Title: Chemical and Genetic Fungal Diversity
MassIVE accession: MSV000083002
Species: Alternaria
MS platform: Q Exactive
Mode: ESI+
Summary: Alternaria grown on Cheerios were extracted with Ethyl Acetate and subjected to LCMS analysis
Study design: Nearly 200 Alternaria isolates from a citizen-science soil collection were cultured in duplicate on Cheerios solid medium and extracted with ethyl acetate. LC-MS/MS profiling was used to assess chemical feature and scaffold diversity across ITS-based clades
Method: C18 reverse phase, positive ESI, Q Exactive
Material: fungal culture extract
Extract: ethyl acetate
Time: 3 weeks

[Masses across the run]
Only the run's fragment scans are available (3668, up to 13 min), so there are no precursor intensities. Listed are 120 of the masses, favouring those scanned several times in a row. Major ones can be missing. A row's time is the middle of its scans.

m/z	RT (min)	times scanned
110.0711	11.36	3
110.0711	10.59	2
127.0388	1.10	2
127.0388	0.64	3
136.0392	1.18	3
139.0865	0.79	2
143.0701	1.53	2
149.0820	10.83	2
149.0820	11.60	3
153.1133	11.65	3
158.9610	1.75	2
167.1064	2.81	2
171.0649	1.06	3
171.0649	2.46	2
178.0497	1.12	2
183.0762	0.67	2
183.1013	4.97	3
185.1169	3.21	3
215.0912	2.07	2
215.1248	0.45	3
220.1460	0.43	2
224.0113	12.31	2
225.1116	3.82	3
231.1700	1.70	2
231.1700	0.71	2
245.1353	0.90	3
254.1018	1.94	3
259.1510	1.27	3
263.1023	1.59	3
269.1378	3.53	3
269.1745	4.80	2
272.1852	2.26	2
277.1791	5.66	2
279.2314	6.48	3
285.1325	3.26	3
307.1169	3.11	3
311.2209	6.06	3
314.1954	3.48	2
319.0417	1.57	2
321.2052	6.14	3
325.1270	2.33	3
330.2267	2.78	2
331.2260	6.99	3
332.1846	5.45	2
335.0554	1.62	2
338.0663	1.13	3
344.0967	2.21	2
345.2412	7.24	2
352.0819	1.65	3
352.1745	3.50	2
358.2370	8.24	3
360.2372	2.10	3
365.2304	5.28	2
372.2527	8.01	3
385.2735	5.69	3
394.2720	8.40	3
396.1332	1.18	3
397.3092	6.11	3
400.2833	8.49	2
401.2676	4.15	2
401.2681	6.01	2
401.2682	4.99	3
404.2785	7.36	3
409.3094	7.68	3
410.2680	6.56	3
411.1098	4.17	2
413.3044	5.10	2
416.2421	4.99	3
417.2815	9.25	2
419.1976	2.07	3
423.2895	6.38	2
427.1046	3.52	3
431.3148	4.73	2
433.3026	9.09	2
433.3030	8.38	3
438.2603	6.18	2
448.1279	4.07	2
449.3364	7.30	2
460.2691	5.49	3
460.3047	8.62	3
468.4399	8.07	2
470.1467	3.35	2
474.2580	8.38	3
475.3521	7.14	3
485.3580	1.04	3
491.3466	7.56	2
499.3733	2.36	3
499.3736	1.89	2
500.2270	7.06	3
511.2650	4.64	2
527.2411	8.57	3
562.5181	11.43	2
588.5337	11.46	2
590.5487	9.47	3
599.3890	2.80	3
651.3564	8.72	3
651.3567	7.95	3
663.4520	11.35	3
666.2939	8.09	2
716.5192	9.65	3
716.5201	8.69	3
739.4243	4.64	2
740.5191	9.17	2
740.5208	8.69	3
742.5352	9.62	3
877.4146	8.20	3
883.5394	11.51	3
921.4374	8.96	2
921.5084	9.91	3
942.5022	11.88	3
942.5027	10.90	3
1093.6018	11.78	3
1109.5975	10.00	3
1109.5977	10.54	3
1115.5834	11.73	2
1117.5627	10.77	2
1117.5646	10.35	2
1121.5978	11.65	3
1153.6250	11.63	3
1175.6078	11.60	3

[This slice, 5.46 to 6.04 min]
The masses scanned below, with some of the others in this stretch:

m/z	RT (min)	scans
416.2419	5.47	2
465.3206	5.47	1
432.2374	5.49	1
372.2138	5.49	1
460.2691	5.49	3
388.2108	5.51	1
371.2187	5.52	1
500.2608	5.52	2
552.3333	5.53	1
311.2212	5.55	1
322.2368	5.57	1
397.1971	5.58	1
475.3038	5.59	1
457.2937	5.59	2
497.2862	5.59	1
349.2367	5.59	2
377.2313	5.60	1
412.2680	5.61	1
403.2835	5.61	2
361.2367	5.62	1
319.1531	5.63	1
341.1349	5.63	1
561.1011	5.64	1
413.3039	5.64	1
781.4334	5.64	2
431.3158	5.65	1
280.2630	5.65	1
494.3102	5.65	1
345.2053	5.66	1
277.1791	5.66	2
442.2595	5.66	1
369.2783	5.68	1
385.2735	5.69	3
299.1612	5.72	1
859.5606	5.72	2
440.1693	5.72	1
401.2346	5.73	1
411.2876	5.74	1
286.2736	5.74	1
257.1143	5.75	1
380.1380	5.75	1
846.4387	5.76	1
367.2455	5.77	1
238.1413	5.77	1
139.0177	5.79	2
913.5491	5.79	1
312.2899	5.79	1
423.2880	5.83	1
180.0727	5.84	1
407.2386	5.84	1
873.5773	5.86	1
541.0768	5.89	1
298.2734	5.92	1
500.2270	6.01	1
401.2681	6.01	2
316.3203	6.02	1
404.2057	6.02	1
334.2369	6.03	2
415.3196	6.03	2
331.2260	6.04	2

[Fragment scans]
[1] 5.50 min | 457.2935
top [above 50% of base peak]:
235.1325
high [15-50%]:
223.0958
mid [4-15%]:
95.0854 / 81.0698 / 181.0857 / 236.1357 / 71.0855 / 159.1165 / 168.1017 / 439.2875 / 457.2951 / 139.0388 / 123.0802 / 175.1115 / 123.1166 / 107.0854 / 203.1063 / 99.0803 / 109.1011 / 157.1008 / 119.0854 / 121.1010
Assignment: Tentative composition C28H41O5+.
Assigned peaks: m/z 71.0855 C5H11+ | m/z 81.0698 C6H9+ | m/z 95.0854 C7H11+ | m/z 99.0803 C6H11O+ | m/z 107.0854 C8H11+ | m/z 109.1011 C8H13+ | m/z 119.0854 C9H11+ | m/z 121.1010 C9H13+ | m/z 123.0802 C8H11O+ | m/z 123.1166 C9H15+ | m/z 139.0388 C7H7O3+ | m/z 157.1008 C12H13+ | m/z 159.1165 C12H15+ | m/z 175.1115 C12H15O+ | m/z 181.0857 C10H13O3+ | m/z 203.1063 C13H15O2+ | m/z 223.0958 C12H15O4+ | m/z 235.1325 C14H19O3+ | m/z 457.2951 precursor

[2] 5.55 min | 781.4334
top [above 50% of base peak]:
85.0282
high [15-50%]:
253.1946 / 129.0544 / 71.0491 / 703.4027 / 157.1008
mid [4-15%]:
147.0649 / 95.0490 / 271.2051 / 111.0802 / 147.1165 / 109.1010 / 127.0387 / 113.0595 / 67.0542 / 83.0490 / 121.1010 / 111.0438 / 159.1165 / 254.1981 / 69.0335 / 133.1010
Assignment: C41H65O14+; most likely C41H64O14 as [M+H]+. No structure assigned.
Assigned peaks: m/z 67.0542 C5H7+ | m/z 69.0335 C4H5O+ | m/z 71.0491 C4H7O+ | m/z 83.0490 C5H7O+ | m/z 85.0282 C4H5O2+ | m/z 95.0490 C6H7O+ | m/z 109.1010 C8H13+ | m/z 111.0438 C6H7O2+ | m/z 111.0802 C7H11O+ | m/z 113.0595 C6H9O2+ | m/z 121.1010 C9H13+ | m/z 127.0387 C6H7O3+ | m/z 129.0544 C6H9O3+ | m/z 133.1010 C10H13+ | m/z 147.0649 C6H11O4+ | m/z 147.1165 C11H15+ | m/z 157.1008 C12H13+ | m/z 159.1165 C12H15+ | m/z 253.1946 C19H25+ | m/z 271.2051 C19H27O+ | m/z 703.4027 C39H59O11+ (loss of C2H6O3)

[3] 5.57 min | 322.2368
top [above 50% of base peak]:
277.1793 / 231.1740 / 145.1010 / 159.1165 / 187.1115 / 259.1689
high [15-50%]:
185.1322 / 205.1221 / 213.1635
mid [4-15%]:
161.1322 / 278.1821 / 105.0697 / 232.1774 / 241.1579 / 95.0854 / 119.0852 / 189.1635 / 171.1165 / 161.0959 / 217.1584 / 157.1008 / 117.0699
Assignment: Tentative composition C19H32NO3+.
Assigned peaks: m/z 95.0854 C7H11+ | m/z 105.0697 C8H9+ | m/z 117.0699 C9H9+ | m/z 119.0852 C9H11+ | m/z 145.1010 C11H13+ (loss of C8H19NO3) | m/z 157.1008 C12H13+ | m/z 159.1165 C12H15+ (loss of C7H17NO3) | m/z 161.0959 C11H13O+ (loss of C8H19NO2) | m/z 161.1322 C12H17+ (loss of C7H15NO3) | m/z 171.1165 C13H15+ | m/z 189.1635 C14H21+ (loss of C5H11NO3) | m/z 205.1221 C13H17O2+ (loss of C6H15NO) | m/z 213.1635 C16H21+ | m/z 217.1584 C15H21O+ (loss of C4H11NO2) | m/z 231.1740 C16H23O+ (loss of C3H9NO2) | m/z 241.1579 C17H21O+ | m/z 259.1689 C17H23O2+ | m/z 277.1793 C17H25O3+ (loss of C2H7N)

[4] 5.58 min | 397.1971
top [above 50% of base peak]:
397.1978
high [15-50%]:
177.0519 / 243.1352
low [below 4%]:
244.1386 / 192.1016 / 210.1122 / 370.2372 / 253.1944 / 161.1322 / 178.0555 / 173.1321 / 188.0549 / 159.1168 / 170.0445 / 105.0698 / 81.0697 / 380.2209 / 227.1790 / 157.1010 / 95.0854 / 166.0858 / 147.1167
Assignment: C22H30NaO5+; most likely C22H30O5 as [M+Na]+. No structure assigned.
Assigned peaks: m/z 81.0697 C6H9+ | m/z 105.0698 C8H9+ | m/z 159.1168 C12H15+ | m/z 161.1322 C12H17+ | m/z 173.1321 C13H17+ | m/z 177.0519 C8H10NaO3+ | m/z 227.1790 C17H23+ (loss of C5H7NaO5) | m/z 243.1352 C14H20NaO2+ (loss of C8H10O3) | m/z 253.1944 C19H25+ (loss of C3H5NaO5) | m/z 397.1978 precursor

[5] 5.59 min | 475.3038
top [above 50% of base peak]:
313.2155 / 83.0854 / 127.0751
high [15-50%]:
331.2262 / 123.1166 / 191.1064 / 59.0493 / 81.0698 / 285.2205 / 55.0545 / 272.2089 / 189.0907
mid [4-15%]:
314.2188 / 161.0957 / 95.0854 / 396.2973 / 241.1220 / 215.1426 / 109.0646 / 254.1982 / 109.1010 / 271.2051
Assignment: C28H43O6+; most likely C28H42O6 as [M+H]+. No structure assigned.
Assigned peaks: m/z 55.0545 C4H7+ | m/z 59.0493 C3H7O+ | m/z 81.0698 C6H9+ | m/z 83.0854 C6H11+ | m/z 95.0854 C7H11+ | m/z 109.0646 C7H9O+ | m/z 109.1010 C8H13+ | m/z 123.1166 C9H15+ | m/z 127.0751 C7H11O2+ | m/z 161.0957 C11H13O+ | m/z 189.0907 C12H13O2+ | m/z 191.1064 C12H15O2+ | m/z 215.1426 C15H19O+ | m/z 241.1220 C16H17O2+ | m/z 271.2051 C19H27O+ | m/z 285.2205 C20H29O+ (loss of C8H14O5) | m/z 313.2155 C21H29O2+ (loss of C7H14O4) | m/z 331.2262 C21H31O3+ (loss of C7H12O3)

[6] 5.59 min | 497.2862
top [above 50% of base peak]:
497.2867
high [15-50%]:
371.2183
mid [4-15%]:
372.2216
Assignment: Comes out with scan 5, and the two masses fit one molecule, C28H42O6, as [M+H]+ there and [M+Na]+ here. That would make the ion C28H42NaO6+.
Assigned peaks: m/z 371.2183 C21H32NaO4+ (loss of C7H10O2) | m/z 497.2867 precursor

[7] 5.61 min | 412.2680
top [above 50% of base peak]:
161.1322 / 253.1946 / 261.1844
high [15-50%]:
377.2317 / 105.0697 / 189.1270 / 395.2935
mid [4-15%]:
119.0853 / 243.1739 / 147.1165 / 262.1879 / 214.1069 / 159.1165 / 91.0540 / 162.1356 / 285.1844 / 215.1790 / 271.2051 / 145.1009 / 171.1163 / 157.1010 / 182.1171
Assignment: Tentative composition C22H38NO6+. A better scan would help confirm this.
Assigned peaks: m/z 91.0540 C7H7+ | m/z 105.0697 C8H9+ | m/z 119.0853 C9H11+ | m/z 145.1009 C11H13+ | m/z 147.1165 C11H15+ | m/z 157.1010 C12H13+ | m/z 159.1165 C12H15+ | m/z 161.1322 C12H17+ | m/z 171.1163 C13H15+ | m/z 182.1171 C10H16NO2+ | m/z 189.1270 C13H17O+ | m/z 214.1069 C10H16NO4+ (loss of C12H22O2) | m/z 215.1790 C16H23+ (loss of C6H15NO6) | m/z 253.1946 C19H25+ | m/z 261.1844 C17H25O2+ (loss of C5H13NO4) | m/z 271.2051 C19H27O+ | m/z 285.1844 C19H25O2+ | m/z 377.2317 C22H33O5+ (loss of H2O + NH3)

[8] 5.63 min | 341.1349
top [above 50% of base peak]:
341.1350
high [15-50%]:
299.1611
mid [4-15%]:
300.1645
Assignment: Composition C18H22NaO5+; not identified further. Another ion of the same compound would help confirm this.

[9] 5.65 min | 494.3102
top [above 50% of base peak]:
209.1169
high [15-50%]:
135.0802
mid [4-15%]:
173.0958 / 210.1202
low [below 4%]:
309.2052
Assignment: [M+NH4]+ of C27H40O7, probably CCCCOCCOCC(O)COc1ccc(C(C)(C)c2ccc(OCC(O)CO)cc2)cc1. Likely class: Benzene and substituted derivatives.
Assigned peaks: m/z 135.0802 C9H11O+ | m/z 173.0958 C12H13O+ | m/z 209.1169 C12H17O3+ (piece *C(C)(C)c1ccc(OCC(O)CO)cc1)
Ranked candidates for C27H40O7 [M+NH4]+: CCCCOCCOCC(O)COc1ccc(C(C)(C)c2ccc(OCC(O)CO)cc2)cc1 0.78 | something else 0.22

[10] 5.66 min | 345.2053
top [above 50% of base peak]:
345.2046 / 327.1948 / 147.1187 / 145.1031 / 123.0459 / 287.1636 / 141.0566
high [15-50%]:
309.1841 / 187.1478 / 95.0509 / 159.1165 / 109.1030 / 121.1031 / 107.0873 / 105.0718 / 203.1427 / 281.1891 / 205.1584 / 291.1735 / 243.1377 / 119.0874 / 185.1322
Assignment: Composition C21H29O4+; not identified further. A better scan would help confirm this.

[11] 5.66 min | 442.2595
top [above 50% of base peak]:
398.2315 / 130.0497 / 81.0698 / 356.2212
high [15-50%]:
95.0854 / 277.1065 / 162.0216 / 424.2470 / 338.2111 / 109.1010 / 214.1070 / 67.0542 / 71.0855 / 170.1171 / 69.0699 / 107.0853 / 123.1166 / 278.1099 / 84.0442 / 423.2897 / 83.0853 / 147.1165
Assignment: Tentative composition C26H36NO5+. A better scan would help confirm this.
Assigned peaks: m/z 67.0542 C5H7+ | m/z 69.0699 C5H9+ | m/z 71.0855 C5H11+ | m/z 81.0698 C6H9+ | m/z 83.0853 C6H11+ | m/z 84.0442 C4H6NO+ | m/z 95.0854 C7H11+ | m/z 107.0853 C8H11+ | m/z 109.1010 C8H13+ | m/z 123.1166 C9H15+ | m/z 130.0497 C5H8NO3+ | m/z 147.1165 C11H15+ | m/z 170.1171 C9H16NO2+ | m/z 214.1070 C10H16NO4+ | m/z 277.1065 C15H17O5+ (loss of C11H19N) | m/z 338.2111 C22H28NO2+ (loss of C4H8O3) | m/z 356.2212 C22H30NO3+ (loss of C4H6O2) | m/z 398.2315 C24H32NO4+ (loss of C2H4O) | m/z 424.2470 C26H34NO4+ (loss of H2O)

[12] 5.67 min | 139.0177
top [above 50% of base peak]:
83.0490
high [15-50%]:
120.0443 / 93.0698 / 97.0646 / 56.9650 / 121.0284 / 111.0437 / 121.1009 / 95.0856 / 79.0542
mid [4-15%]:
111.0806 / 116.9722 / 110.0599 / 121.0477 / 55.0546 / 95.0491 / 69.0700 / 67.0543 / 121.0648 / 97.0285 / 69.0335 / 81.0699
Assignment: Likely calcium adduct ion: CaC4H7N2O+. A better scan would help confirm this.

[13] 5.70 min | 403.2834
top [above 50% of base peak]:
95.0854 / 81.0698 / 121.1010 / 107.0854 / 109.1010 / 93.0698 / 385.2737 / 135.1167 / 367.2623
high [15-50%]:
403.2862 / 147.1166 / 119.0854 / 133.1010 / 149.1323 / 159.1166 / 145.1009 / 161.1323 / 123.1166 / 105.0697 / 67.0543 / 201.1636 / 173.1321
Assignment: [M+H]+ of C25H38O4; best candidate, uncertain: terpestacin, CC1=CCC2(C)C(=O)C(O)=C(C(C)CO)C2CC=C(C)C(O)CCC(C)=CCC1.
Assigned peaks: m/z 67.0543 C5H7+ | m/z 81.0698 C6H9+ | m/z 93.0698 C7H9+ | m/z 95.0854 C7H11+ | m/z 105.0697 C8H9+ | m/z 107.0854 C8H11+ | m/z 109.1010 C8H13+ | m/z 119.0854 C9H11+ | m/z 121.1010 C9H13+ | m/z 123.1166 C9H15+ | m/z 133.1010 C10H13+ | m/z 135.1167 C10H15+ | m/z 145.1009 C11H13+ | m/z 147.1166 C11H15+ | m/z 149.1323 C11H17+ | m/z 159.1166 C12H15+ | m/z 161.1323 C12H17+ | m/z 173.1321 C13H17+ | m/z 201.1636 C15H21+ | m/z 367.2623 C25H35O2+ (loss of 2 H2O) | m/z 385.2737 C25H37O3+ (loss of H2O) | m/z 403.2862 precursor
Ranked candidates for C25H38O4 [M+H]+: terpestacin, CC1=CCC2(C)C(=O)C(O)=C(C(C)CO)C2CC=C(C)C(O)CCC(C)=CCC1 0.51 | something else 0.49

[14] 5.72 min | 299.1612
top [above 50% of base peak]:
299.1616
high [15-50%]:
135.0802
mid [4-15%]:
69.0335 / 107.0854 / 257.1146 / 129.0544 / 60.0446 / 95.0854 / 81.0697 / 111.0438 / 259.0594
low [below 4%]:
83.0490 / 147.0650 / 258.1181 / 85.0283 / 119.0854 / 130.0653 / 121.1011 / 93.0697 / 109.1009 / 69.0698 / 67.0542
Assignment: C17H24NaO3+; most likely C17H24O3 as [M+Na]+. No structure assigned.
Assigned peaks: m/z 67.0542 C5H7+ | m/z 69.0335 C4H5O+ | m/z 69.0698 C5H9+ | m/z 81.0697 C6H9+ | m/z 83.0490 C5H7O+ | m/z 85.0283 C4H5O2+ | m/z 93.0697 C7H9+ | m/z 95.0854 C7H11+ | m/z 107.0854 C8H11+ (loss of C9H13NaO3) | m/z 109.1009 C8H13+ (loss of C9H11NaO3) | m/z 111.0438 C6H7O2+ (loss of C11H17NaO) | m/z 119.0854 C9H11+ (loss of C8H13NaO3) | m/z 121.1011 C9H13+ (loss of C8H11NaO3) | m/z 129.0544 C6H9O3+ (loss of C11H15Na) | m/z 135.0802 C9H11O+ (loss of C8H13NaO2) | m/z 257.1146 C14H18NaO3+ (loss of C3H6) | m/z 299.1616 precursor

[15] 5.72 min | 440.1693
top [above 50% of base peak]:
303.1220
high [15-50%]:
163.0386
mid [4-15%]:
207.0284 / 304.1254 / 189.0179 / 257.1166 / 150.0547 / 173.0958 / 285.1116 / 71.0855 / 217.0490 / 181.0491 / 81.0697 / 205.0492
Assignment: Tentative composition C24H26NO7+.
Assigned peaks: m/z 71.0855 C5H11+ | m/z 81.0697 C6H9+ | m/z 150.0547 C8H8NO2+ | m/z 163.0386 C9H7O3+ | m/z 173.0958 C12H13O+ | m/z 181.0491 C9H9O4+ | m/z 205.0492 C11H9O4+ | m/z 207.0284 C10H7O5+ | m/z 217.0490 C12H9O4+ | m/z 257.1166 C16H17O3+ (loss of C8H9NO4) | m/z 285.1116 C17H17O4+ (loss of C7H9NO3) | m/z 303.1220 C17H19O5+ (loss of C7H7NO2)

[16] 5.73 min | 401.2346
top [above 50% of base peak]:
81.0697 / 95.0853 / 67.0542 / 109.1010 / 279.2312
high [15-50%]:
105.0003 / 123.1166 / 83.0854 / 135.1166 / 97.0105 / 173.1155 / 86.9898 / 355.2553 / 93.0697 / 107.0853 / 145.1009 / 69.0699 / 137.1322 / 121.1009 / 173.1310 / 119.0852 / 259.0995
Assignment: Tentative formulas, best first: C21H37O5S+, score 0.63. If right, neutral C21H36O5S, [M+H]+. If C21H37O5S+: assigned ions: 279.2312 C18H31O2+, 259.0995 C12H19O4S+, 145.1009 C11H13+, 137.1322 C10H17+, 135.1166 C10H15+, 123.1166 C9H15+, 121.1009 C9H13+, 119.0852 C9H11+, 109.1010 C8H13+, 107.0853 C8H11+, 105.0003 C3H5O2S+, 97.0105 C5H5S+, 95.0853 C7H11+, 93.0697 C7H9+, 86.9898 C3H3OS+, 83.0854 C6H11+, 81.0697 C6H9+, 69.0699 C5H9+, 67.0542 C5H7+.

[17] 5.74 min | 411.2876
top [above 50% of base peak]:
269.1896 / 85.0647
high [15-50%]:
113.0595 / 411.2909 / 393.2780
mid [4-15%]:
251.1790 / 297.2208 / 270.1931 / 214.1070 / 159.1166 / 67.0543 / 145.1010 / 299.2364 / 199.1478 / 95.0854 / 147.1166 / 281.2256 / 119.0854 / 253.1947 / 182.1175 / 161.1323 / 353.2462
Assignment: Tentative composition C27H39O3+. Another ion of the same compound would help confirm this.
Assigned peaks: m/z 67.0543 C5H7+ | m/z 85.0647 C5H9O+ | m/z 95.0854 C7H11+ | m/z 113.0595 C6H9O2+ | m/z 119.0854 C9H11+ | m/z 145.1010 C11H13+ | m/z 147.1166 C11H15+ | m/z 159.1166 C12H15+ | m/z 161.1323 C12H17+ | m/z 199.1478 C15H19+ | m/z 251.1790 C19H23+ (loss of C8H16O3) | m/z 253.1947 C19H25+ (loss of C8H14O3) | m/z 269.1896 C19H25O+ (loss of C8H14O2) | m/z 281.2256 C21H29+ (loss of C6H10O3) | m/z 297.2208 C21H29O+ (loss of C6H10O2) | m/z 299.2364 C21H31O+ (loss of C6H8O2) | m/z 353.2462 C24H33O2+ (loss of C3H6O) | m/z 393.2780 C27H37O2+ (loss of H2O) | m/z 411.2909 precursor

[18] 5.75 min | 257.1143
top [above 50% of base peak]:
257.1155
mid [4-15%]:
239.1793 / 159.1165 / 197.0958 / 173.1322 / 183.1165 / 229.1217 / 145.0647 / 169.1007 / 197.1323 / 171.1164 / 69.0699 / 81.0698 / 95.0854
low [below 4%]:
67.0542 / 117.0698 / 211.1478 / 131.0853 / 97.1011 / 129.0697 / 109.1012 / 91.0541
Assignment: C14H18NaO3+; most likely C14H18O3 as [M+Na]+. No structure assigned.
Assigned peaks: m/z 67.0542 C5H7+ (loss of C9H11NaO3) | m/z 69.0699 C5H9+ (loss of C9H9NaO3) | m/z 81.0698 C6H9+ (loss of C8H9NaO3) | m/z 91.0541 C7H7+ (loss of C7H11NaO3) | m/z 95.0854 C7H11+ (loss of C7H7NaO3) | m/z 97.1011 C7H13+ (loss of C7H5NaO3) | m/z 109.1012 C8H13+ (loss of C6H5NaO3) | m/z 117.0698 C9H9+ (loss of C5H9NaO3) | m/z 129.0697 C10H9+ (loss of C4H9NaO3) | m/z 131.0853 C10H11+ (loss of C4H7NaO3) | m/z 145.0647 C10H9O+ (loss of C4H9NaO2) | m/z 159.1165 C12H15+ (loss of C2H3NaO3) | m/z 169.1007 C13H13+ | m/z 171.1164 C13H15+ (loss of CH3NaO3) | m/z 173.1322 C13H17+ (loss of CHNaO3) | m/z 183.1165 C14H15+ | m/z 197.0958 C14H13O+ | m/z 257.1155 precursor
Ranked candidates for C14H18O3 [M+Na]+: Stiripentol, CC(C)(C)C(O)C=Cc1ccc2c(c1)OCO2 0.27 | something else 0.73

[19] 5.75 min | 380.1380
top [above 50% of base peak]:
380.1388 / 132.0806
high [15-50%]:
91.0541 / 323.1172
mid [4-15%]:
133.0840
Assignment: [M+H]+ of C24H17N3O2, probably Benzomalvin B, CN1C(=O)c2ccccc2-n2c(nc3ccccc3c2=O)C1=Cc1ccccc1.
Assigned peaks: m/z 91.0541 C7H7+ benzyl/tropylium | m/z 132.0806 C9H10N+ | m/z 323.1172 C22H15N2O+ (loss of C2H3NO) | m/z 380.1388 precursor
Ranked candidates for C24H17N3O2 [M+H]+: Benzomalvin B, CN1C(=O)c2ccccc2-n2c(nc3ccccc3c2=O)C1=Cc1ccccc1 0.72 | something else 0.28

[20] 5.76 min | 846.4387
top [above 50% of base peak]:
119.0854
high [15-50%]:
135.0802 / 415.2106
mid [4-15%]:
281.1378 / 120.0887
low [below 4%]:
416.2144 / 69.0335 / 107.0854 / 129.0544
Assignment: Tentatively Dimethyldibenzylidene sorbitol, Cc1ccc(C2OC3COC(c4ccc(C)c(C)c4)OC3C(C(O)CO)O2)cc1C or a related isomer (C24H30O6, [2M+NH4]+). Another ion of the same compound would help confirm this.
Assigned peaks: m/z 119.0854 C9H11+ | m/z 135.0802 C9H11O+ | m/z 281.1378 C15H21O5+ | m/z 415.2106 C24H31O6+

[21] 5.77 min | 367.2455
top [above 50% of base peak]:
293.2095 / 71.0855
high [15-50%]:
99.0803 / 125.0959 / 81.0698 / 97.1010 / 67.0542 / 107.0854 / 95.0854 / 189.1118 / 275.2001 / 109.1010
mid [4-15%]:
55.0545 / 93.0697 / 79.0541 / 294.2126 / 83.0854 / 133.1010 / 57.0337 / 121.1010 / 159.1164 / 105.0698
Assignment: Composition C21H35O5+; not identified further.
Assigned peaks: m/z 55.0545 C4H7+ | m/z 57.0337 C3H5O+ | m/z 67.0542 C5H7+ | m/z 71.0855 C5H11+ | m/z 79.0541 C6H7+ | m/z 81.0698 C6H9+ | m/z 83.0854 C6H11+ | m/z 93.0697 C7H9+ | m/z 95.0854 C7H11+ | m/z 97.1010 C7H13+ | m/z 99.0803 C6H11O+ | m/z 105.0698 C8H9+ | m/z 107.0854 C8H11+ | m/z 109.1010 C8H13+ | m/z 121.1010 C9H13+ | m/z 125.0959 C8H13O+ | m/z 133.1010 C10H13+ | m/z 159.1164 C12H15+ | m/z 189.1118 C9H17O4+ (loss of C12H18O) | m/z 275.2001 C18H27O2+ (loss of C3H8O3)

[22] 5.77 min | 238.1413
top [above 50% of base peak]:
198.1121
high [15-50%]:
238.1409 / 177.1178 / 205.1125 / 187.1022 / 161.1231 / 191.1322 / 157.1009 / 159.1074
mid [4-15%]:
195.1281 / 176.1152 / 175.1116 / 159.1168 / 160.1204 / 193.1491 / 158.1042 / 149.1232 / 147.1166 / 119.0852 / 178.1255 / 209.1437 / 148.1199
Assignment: Unassigned.

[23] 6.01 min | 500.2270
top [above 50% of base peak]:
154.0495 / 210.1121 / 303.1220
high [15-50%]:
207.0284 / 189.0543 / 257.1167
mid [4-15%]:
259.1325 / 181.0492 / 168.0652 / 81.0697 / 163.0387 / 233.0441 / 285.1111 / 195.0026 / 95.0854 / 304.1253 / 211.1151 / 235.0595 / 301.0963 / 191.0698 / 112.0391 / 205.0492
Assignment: C27H34NO8+; most likely C27H33NO8 as [M+H]+. No structure assigned.
Assigned peaks: m/z 81.0697 C6H9+ | m/z 95.0854 C7H11+ | m/z 112.0391 C5H6NO2+ | m/z 154.0495 C7H8NO3+ | m/z 163.0387 C9H7O3+ | m/z 168.0652 C8H10NO3+ | m/z 181.0492 C9H9O4+ | m/z 189.0543 C11H9O3+ | m/z 191.0698 C11H11O3+ | m/z 205.0492 C11H9O4+ | m/z 207.0284 C10H7O5+ | m/z 210.1121 C11H16NO3+ | m/z 233.0441 C12H9O5+ | m/z 235.0595 C12H11O5+ | m/z 257.1167 C16H17O3+ | m/z 259.1325 C16H19O3+ | m/z 285.1111 C17H17O4+ | m/z 303.1220 C17H19O5+ (loss of C10H15NO3)

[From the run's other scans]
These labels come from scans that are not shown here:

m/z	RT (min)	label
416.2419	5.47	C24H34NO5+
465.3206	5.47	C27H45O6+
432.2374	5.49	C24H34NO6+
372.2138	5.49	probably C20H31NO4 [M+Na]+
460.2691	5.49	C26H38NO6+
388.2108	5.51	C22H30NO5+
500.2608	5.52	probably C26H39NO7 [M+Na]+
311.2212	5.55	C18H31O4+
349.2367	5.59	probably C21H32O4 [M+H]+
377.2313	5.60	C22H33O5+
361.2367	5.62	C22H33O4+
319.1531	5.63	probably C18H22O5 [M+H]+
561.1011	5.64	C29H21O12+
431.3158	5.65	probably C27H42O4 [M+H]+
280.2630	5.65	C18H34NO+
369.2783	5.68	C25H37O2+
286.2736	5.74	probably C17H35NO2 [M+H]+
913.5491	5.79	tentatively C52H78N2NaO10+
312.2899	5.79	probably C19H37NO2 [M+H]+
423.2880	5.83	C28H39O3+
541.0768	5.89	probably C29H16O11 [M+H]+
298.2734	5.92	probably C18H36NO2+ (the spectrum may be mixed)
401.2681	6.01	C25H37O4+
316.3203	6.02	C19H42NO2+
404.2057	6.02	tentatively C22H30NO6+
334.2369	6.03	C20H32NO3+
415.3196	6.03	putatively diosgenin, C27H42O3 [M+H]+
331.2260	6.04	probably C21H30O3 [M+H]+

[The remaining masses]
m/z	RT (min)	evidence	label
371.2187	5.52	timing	probably [M+Na]+ of the molecule that gives 349.2367 (C21H32O4)
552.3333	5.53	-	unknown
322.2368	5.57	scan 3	tentatively C19H32NO3+
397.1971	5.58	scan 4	probably C22H30O5 [M+Na]+
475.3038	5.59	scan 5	probably C28H42O6 [M+H]+
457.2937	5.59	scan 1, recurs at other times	tentatively C28H41O5+ (perhaps background, or a peak's tail)
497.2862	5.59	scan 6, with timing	probably [M+Na]+ of the molecule that gives 475.3038 (C28H42O6)
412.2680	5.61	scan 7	tentatively C22H38NO6+
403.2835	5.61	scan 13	tentatively terpestacin, C25H38O4 [M+H]+
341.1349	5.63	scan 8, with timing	probably [M+Na]+ of the molecule that gives 319.1531 (C18H22O5)
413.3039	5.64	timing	probably [M+H-H2O]+ of the molecule that gives 431.3158 (C27H42O4)
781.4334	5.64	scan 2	probably C41H64O14 [M+H]+
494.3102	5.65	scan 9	likely CCCCOCCOCC(O)COc1ccc(C(C)(C)c2ccc(OCC(O)CO)cc2)cc1, C27H40O7 [M+NH4]+, usually a lab contaminant
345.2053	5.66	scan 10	probably C21H29O4+
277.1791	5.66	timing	probably [M+H]+ of the molecule that gives 299.1612 (C17H24O3)
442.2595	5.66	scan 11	tentatively C26H36NO5+
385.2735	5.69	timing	probably [M+H-H2O]+ of the molecule that gives 403.2835 (tentatively terpestacin)
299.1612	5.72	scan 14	probably C17H24O3 [M+Na]+
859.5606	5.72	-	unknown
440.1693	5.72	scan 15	tentatively C24H26NO7+
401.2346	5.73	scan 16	unknown
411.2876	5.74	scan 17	tentatively C27H39O3+
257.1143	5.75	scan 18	probably C14H18O3 [M+Na]+
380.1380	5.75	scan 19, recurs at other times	likely Benzomalvin B, C24H17N3O2 [M+H]+ (perhaps background, or a peak's tail)
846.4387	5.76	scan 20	tentatively Dimethyldibenzylidene sorbitol or an isomer, C24H30O6 [2M+NH4]+
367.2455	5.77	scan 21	C21H35O5+
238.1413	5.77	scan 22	unknown
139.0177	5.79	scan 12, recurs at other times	probably a calcium adduct ion (perhaps background, or a peak's tail)
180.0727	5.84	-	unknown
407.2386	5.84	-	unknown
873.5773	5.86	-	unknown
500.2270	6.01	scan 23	probably C27H33NO8 [M+H]+

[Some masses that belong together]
- At 5.59 min, 2 masses probably come from one molecule, C28H42O6: 475.3038 [M+H]+ and 497.2862 [M+Na]+.
- At 5.59 min, 2 masses probably come from one molecule, C21H32O4: 349.2367 [M+H]+ and 371.2187 [M+Na]+.
- At 5.61 min, 2 masses probably come from one molecule, tentatively terpestacin (C25H38O4): 403.2835 [M+H]+ and 385.2735 [M+H-H2O]+.
- At 5.63 min, 2 masses probably come from one molecule, C18H22O5: 319.1531 [M+H]+ and 341.1349 [M+Na]+.
- At 5.65 min, 2 masses probably come from one molecule, C27H42O4: 431.3158 [M+H]+ and 413.3039 [M+H-H2O]+.
- At 5.72 min, 2 masses probably come from one molecule, C17H24O3: 299.1612 [M+Na]+ and 277.1791 [M+H]+.